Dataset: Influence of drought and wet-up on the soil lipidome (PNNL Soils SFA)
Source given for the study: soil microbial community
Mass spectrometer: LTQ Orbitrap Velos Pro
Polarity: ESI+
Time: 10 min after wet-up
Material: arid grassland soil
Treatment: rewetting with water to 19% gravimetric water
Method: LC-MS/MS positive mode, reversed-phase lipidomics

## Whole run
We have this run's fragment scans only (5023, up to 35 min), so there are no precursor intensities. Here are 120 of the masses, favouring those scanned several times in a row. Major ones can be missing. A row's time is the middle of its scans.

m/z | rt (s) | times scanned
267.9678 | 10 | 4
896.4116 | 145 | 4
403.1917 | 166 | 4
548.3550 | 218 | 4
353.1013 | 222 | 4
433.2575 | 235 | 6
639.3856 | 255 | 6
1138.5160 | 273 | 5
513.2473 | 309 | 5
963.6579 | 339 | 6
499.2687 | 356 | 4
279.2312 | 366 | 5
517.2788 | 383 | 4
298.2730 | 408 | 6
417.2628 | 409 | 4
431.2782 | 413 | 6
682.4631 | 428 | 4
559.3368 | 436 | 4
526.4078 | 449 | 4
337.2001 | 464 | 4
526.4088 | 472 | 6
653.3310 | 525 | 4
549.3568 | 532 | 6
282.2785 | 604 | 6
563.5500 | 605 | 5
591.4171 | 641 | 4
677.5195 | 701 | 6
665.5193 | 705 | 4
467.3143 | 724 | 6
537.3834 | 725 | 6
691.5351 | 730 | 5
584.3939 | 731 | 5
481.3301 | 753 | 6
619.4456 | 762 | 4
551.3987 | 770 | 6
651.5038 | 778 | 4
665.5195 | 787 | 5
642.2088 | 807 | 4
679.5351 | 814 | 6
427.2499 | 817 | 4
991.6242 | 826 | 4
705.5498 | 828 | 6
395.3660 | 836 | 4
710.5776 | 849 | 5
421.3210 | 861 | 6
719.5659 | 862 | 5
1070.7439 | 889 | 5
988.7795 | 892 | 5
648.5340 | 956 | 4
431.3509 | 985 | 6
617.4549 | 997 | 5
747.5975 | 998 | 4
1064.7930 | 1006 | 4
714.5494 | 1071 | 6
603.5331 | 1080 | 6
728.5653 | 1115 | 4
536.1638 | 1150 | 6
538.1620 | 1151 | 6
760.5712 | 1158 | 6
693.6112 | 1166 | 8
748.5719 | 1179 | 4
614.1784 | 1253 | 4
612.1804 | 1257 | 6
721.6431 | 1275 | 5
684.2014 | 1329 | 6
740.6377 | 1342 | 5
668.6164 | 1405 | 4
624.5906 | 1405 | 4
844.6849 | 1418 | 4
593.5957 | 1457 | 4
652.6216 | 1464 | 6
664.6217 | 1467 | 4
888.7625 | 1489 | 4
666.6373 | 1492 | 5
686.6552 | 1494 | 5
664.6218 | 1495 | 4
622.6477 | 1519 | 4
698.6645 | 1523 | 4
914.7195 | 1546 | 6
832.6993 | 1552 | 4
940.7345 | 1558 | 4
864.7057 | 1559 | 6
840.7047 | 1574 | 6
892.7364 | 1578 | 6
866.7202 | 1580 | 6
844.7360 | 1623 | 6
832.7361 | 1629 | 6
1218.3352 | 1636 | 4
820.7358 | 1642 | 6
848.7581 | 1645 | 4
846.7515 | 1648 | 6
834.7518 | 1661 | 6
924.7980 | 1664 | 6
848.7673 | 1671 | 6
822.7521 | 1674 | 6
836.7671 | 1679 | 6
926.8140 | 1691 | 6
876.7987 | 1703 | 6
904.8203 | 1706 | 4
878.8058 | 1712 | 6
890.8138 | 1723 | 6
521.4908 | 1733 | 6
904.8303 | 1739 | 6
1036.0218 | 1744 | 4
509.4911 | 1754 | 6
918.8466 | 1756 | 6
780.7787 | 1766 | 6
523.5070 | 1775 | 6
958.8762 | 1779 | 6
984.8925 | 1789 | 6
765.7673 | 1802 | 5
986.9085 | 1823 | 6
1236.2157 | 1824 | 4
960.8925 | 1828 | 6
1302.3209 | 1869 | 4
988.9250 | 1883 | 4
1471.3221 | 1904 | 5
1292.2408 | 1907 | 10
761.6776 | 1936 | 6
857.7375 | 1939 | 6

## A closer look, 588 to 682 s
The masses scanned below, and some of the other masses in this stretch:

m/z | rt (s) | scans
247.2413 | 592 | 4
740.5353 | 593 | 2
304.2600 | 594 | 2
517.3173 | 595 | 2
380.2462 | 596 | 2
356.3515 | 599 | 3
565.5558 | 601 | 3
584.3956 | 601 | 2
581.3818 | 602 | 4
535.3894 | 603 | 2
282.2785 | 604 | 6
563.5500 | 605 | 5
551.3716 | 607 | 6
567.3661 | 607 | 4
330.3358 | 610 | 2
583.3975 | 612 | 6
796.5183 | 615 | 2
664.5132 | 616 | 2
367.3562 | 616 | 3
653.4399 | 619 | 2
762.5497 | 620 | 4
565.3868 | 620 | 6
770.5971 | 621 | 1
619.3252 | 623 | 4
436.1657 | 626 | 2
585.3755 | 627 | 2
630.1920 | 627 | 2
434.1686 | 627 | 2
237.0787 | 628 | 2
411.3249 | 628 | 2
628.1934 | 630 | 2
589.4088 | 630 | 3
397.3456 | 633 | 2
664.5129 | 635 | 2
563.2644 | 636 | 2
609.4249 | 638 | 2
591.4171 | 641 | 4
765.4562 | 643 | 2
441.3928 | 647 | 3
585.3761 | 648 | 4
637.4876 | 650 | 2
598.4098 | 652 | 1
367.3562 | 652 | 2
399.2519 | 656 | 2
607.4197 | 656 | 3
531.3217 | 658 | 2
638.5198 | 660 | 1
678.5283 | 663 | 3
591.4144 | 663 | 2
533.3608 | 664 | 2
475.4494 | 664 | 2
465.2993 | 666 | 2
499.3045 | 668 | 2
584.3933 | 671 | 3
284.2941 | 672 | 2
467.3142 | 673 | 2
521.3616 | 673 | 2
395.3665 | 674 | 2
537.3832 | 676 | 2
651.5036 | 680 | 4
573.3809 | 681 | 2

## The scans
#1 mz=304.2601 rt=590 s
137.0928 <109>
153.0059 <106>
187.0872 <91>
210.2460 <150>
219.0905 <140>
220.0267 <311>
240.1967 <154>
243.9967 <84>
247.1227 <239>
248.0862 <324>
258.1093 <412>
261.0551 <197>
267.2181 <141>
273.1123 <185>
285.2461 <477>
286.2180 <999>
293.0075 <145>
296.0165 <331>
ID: Tentative composition C18H35NNaO+. This ion alone may not settle the call. Much of the strong signal is not assigned to this ion.

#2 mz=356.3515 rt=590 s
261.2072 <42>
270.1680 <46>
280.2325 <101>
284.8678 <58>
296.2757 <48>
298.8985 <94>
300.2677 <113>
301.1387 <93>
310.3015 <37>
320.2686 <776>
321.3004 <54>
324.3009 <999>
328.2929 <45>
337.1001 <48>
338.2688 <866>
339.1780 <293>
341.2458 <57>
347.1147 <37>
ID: Composition C22H46NO2+; not identified further.

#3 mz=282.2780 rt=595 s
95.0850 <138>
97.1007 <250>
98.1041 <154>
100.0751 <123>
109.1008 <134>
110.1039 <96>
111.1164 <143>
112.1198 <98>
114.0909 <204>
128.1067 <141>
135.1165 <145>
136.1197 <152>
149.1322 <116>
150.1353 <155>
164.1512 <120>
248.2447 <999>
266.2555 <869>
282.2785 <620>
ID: Composition C18H36NO+; not identified further. Much of the strong signal is not assigned to this ion.

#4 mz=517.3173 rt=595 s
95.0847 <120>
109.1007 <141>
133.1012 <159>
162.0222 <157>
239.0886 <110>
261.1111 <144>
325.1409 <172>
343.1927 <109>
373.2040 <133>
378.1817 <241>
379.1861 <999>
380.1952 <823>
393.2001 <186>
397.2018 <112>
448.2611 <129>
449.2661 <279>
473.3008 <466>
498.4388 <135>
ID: Fragments with one fitting formula: 133.1012 C10H13+, 109.1007 C8H13+, 95.0847 C7H11+.

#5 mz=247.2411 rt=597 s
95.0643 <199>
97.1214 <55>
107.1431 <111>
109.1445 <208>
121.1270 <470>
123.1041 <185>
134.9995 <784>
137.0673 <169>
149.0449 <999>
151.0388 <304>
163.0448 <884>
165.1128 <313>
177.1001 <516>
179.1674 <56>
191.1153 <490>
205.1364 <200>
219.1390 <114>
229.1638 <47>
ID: Composition C18H31+; not identified further. This scan alone may not settle the call. Much of the strong signal is not assigned to this ion.

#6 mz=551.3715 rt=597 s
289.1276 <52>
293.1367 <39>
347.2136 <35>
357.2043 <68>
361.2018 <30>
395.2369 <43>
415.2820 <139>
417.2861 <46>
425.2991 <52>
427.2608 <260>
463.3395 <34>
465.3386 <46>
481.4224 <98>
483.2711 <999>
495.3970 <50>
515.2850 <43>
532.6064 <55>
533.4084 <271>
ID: Tentative composition C35H51O5+. This scan alone may not settle the call. Much of the strong signal is not assigned to this ion.

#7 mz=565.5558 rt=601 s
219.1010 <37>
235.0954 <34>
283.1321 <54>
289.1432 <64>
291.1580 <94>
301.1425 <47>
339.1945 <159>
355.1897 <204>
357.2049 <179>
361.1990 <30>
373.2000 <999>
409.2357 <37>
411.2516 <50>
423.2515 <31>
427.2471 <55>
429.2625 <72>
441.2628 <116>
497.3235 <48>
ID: Tentative composition C36H71N2O2+. The selected precursor is its M+2 isotope peak.

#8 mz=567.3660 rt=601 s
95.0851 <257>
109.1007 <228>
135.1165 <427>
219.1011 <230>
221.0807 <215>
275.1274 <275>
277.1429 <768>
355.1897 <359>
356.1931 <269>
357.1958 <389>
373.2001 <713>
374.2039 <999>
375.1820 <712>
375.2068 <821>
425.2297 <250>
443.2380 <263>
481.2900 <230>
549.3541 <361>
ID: Likely formula C35H50O6 ([M+H]+, ion C35H51O6+).
Peaks:
  95.0851: C7H11+
  109.1007: C8H13+
  135.1165: C10H15+
  219.1011: C13H15O3+
  221.0807: C12H13O4+
  275.1274: C16H19O4+
  277.1429: C16H21O4+
  355.1897: C22H27O4+
  373.2001: C22H29O5+ loss of C13H22O
  425.2297: C26H33O5+ loss of C9H18O
  549.3541: C35H49O5+ loss of H2O

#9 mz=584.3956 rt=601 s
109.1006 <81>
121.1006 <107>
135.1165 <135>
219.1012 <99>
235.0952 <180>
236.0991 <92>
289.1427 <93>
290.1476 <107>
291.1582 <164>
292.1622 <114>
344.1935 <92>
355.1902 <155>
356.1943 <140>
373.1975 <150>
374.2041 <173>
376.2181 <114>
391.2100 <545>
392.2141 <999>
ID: Fragments with one fitting formula: 135.1165 C10H15+, 121.1006 C9H13+, 109.1006 C8H13+.

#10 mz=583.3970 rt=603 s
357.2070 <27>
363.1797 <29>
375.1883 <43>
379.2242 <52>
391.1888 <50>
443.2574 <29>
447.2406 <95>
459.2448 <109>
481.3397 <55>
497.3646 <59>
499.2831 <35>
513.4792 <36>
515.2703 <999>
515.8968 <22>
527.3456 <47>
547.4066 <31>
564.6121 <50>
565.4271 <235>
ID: Composition C36H55O6+; not identified further. This scan alone may not settle the call. Much of the strong signal is not assigned to this ion.

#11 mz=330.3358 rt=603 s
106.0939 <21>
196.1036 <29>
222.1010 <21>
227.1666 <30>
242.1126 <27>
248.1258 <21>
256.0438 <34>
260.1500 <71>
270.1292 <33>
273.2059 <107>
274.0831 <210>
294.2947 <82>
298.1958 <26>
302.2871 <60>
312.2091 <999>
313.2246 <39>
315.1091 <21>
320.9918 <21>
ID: Tentative composition C20H44NO2+.

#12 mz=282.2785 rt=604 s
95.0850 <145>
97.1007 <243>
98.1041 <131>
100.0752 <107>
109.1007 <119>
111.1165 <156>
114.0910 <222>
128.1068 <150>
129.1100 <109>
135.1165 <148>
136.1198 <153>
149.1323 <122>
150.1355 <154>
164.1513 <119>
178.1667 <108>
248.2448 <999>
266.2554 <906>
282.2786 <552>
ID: Composition C18H36NO+; not identified further. Much of the strong signal is not assigned to this ion.

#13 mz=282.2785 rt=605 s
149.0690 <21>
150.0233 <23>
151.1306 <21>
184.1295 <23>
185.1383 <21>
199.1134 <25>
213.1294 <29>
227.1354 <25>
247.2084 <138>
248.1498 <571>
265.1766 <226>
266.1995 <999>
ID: Tentative composition C18H36NO+. Much of the strong signal is not assigned to this ion.

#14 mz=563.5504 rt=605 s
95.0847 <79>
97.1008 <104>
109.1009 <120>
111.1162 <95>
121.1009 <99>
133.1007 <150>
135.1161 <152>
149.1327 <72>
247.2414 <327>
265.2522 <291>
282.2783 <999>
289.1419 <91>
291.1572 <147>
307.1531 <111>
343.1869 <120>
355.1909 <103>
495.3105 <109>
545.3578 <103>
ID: Tentative composition C36H71N2O2+. This scan alone may not settle the call.
Peaks:
  95.0847: C7H11+
  97.1008: C7H13+
  109.1009: C8H13+
  111.1162: C8H15+
  121.1009: C9H13+
  133.1007: C10H13+
  135.1161: C10H15+
  149.1327: C11H17+
  247.2414: C18H31+
  265.2522: C18H33O+
  282.2783: C18H36NO+

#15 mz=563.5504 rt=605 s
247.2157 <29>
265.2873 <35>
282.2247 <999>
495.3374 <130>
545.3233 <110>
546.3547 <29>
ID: Tentative composition C36H71N2O2+. This scan alone may not settle the call. Much of the strong signal is not assigned to this ion.

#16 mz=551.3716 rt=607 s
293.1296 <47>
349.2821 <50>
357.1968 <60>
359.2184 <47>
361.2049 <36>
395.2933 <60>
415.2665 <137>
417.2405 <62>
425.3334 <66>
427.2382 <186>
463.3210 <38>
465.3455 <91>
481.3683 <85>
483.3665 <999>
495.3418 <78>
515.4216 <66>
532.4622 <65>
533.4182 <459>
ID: Tentative composition C35H51O5+. This scan alone may not settle the call.

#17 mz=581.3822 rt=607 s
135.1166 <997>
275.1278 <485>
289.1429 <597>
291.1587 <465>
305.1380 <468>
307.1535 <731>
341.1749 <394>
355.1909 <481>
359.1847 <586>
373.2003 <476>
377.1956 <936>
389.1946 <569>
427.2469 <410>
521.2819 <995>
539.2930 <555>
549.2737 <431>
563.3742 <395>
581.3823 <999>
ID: Tentative composition C36H53O6+.
Peaks:
  135.1166: C10H15+
  275.1278: C16H19O4+
  289.1429: C17H21O4+
  291.1587: C17H23O4+
  305.1380: C17H21O5+
  307.1535: C17H23O5+
  341.1749: C21H25O4+
  355.1909: C22H27O4+
  359.1847: C21H27O5+
  373.2003: C22H29O5+
  377.1956: C21H29O6+
  389.1946: C22H29O6+ loss of C14H24
  427.2469: C26H35O5+ loss of C10H18O
  563.3742: C36H51O5+ loss of H2O
  581.3823: C36H53O6+ (precursor)

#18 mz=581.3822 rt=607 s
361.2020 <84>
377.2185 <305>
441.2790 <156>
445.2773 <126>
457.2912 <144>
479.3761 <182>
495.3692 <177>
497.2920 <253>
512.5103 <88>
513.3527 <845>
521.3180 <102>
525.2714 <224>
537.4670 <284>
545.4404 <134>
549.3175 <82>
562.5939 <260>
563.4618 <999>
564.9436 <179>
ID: Tentative composition C36H53O6+. This scan alone may not settle the call. Much of the strong signal is not assigned to this ion.

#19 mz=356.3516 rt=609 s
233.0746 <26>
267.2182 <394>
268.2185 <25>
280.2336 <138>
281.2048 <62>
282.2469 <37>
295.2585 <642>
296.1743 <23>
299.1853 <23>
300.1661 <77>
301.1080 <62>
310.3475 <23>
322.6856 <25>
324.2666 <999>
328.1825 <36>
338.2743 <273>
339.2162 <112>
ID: Tentative composition C22H46NO2+. Much of the strong signal is not assigned to this ion.

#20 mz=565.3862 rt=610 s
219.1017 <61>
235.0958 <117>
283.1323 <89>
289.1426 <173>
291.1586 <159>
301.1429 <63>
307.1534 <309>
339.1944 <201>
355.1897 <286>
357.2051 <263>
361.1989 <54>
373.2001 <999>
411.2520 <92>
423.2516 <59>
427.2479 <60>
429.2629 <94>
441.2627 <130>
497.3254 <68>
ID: Tentative composition C36H53O5+. Class: Prenol lipids.
Peaks:
  219.1017: C13H15O3+
  235.0958: C13H15O4+
  283.1323: C18H19O3+
  289.1426: C17H21O4+
  291.1586: C17H23O4+
  301.1429: C18H21O4+
  307.1534: C17H23O5+
  339.1944: C22H27O3+
  355.1897: C22H27O4+
  357.2051: C22H29O4+
  361.1989: C21H29O5+
  373.2001: C22H29O5+ loss of C14H24
  411.2520: C26H35O4+ loss of C10H18O
  423.2516: C27H35O4+ loss of C9H18O
  427.2479: C26H35O5+ loss of C10H18
  429.2629: C26H37O5+ loss of C10H16
  441.2627: C27H37O5+ loss of C9H16
  497.3254: C31H45O5+ loss of C5H8

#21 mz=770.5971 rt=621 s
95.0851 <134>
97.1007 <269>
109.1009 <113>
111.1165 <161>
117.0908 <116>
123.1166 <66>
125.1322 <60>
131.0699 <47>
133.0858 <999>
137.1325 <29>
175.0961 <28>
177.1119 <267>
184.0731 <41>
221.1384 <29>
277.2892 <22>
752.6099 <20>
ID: Fragments with one fitting formula: 133.0858 C6H13O3+, 125.1322 C9H17+, 123.1166 C9H15+, 117.0908 C6H13O2+, 111.1165 C8H15+, 109.1009 C8H13+, 97.1007 C7H13+, 95.0851 C7H11+. Commonly read as 133.0858 (polyethylene glycol unit), though other structures fit.

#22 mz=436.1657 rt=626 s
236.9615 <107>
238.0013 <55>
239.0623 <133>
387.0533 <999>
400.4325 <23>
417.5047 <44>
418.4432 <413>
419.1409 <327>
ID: Tentative composition C24H23FN3O4+. Much of the strong signal is not assigned to this ion.

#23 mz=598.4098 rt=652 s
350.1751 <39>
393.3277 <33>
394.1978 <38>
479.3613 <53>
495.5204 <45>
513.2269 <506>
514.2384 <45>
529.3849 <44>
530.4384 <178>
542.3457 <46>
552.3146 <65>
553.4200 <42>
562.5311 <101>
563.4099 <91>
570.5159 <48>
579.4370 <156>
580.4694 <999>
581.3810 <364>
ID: Tentative composition C36H56NO6+. This ion alone may not settle the call. Much of the strong signal is not assigned to this ion.

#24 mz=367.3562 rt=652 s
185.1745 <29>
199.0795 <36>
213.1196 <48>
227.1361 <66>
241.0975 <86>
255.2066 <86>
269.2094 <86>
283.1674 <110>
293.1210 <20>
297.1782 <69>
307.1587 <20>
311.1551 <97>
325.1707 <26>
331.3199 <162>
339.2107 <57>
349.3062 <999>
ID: Tentative composition C24H47O2+. Much of the strong signal is not assigned to this ion.

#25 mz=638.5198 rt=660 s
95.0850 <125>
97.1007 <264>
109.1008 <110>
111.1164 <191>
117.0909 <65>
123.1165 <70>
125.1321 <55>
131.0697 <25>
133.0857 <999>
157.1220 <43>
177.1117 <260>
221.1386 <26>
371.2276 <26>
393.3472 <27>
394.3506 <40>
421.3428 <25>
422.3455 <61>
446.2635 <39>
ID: Tentatively CCCCCCCCC=CCCCCCCCCOCCOCCOCCOCCOCCOCCOCCOCCO or a related isomer (C34H68O9, [M+NH4]+).
Peaks:
  95.0850: C7H11+
  97.1007: C7H13+
  109.1008: C8H13+
  111.1164: C8H15+
  117.0909: C6H13O2+
  123.1165: C9H15+
  125.1321: C9H17+
  157.1220: C9H17O2+
  422.3455: C22H48NO6+

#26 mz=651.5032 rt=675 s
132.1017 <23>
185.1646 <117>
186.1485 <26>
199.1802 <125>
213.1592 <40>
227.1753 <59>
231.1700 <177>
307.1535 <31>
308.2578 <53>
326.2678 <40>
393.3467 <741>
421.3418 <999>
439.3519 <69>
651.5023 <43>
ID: Tentative composition C36H67N4O6+.
Peaks:
  185.1646: C10H21N2O+
  199.1802: C11H23N2O+
  213.1592: C11H21N2O2+
  227.1753: C12H23N2O2+
  231.1700: C11H23N2O3+
  308.2578: C19H34NO2+
  393.3467: C24H45N2O2+
  421.3418: C25H45N2O3+
  439.3519: C25H47N2O4+
  651.5023: C36H67N4O6+ (precursor)

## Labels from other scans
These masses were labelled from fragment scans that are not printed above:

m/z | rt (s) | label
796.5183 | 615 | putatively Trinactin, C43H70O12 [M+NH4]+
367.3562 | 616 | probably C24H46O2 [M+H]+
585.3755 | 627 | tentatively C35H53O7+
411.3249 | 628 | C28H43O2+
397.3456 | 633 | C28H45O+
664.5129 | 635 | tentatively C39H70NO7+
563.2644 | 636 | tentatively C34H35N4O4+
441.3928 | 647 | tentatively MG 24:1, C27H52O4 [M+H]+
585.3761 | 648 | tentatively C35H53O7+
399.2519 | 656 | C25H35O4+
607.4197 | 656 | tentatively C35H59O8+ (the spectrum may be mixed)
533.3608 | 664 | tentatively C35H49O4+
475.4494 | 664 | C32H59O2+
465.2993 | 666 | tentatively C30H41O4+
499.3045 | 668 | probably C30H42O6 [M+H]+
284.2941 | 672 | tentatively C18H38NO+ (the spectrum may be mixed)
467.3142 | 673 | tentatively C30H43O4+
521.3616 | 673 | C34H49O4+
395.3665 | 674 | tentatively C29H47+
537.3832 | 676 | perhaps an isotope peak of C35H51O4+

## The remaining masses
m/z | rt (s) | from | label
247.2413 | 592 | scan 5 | probably C18H31+ (the spectrum may be mixed)
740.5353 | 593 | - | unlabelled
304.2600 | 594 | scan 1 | tentatively C18H35NNaO+ (the spectrum may be mixed)
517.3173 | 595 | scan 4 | unlabelled
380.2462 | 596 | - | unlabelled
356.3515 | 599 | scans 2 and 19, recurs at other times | probably C22H46NO2+ (perhaps background, or a peak's tail)
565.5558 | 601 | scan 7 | perhaps an isotope peak of C36H71N2O2+
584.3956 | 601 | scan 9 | unlabelled
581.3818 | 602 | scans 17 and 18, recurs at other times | tentatively C36H53O6+ (perhaps background, or a peak's tail)
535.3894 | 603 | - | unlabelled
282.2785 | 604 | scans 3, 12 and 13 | probably C18H36NO+ (the spectrum may be mixed)
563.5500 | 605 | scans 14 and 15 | tentatively C36H71N2O2+
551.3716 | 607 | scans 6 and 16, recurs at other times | tentatively C35H51O5+ (the spectrum may be mixed) (perhaps background, or a peak's tail)
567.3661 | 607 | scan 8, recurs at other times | probably C35H50O6 [M+H]+ (perhaps background, or a peak's tail)
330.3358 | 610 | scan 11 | tentatively C20H44NO2+
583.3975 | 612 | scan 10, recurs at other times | probably C36H55O6+ (the spectrum may be mixed) (perhaps background, or a peak's tail)
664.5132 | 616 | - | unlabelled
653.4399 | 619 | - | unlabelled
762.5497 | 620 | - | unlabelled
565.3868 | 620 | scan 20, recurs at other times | tentatively C36H53O5+ (perhaps background, or a peak's tail)
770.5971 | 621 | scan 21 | unlabelled
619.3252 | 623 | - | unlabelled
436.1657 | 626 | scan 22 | tentatively C24H23FN3O4+ (the spectrum may be mixed)
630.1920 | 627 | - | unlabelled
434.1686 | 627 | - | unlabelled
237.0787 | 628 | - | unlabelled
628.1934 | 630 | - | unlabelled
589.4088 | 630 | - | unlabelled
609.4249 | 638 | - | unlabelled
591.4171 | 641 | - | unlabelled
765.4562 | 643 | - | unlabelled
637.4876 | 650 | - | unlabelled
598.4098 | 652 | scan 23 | tentatively C36H56NO6+ (the spectrum may be mixed)
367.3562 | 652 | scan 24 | tentatively C24H47O2+ (the spectrum may be mixed)
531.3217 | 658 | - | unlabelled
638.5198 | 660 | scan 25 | tentatively CCCCCCCCC=CCCCCCCCCOCCOCCOCCOCCOCCOCCOCCOCCO or an isomer, C34H68O9 [M+NH4]+, usually a lab contaminant
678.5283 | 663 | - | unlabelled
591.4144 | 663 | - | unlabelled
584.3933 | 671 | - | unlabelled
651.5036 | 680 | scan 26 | tentatively C36H67N4O6+
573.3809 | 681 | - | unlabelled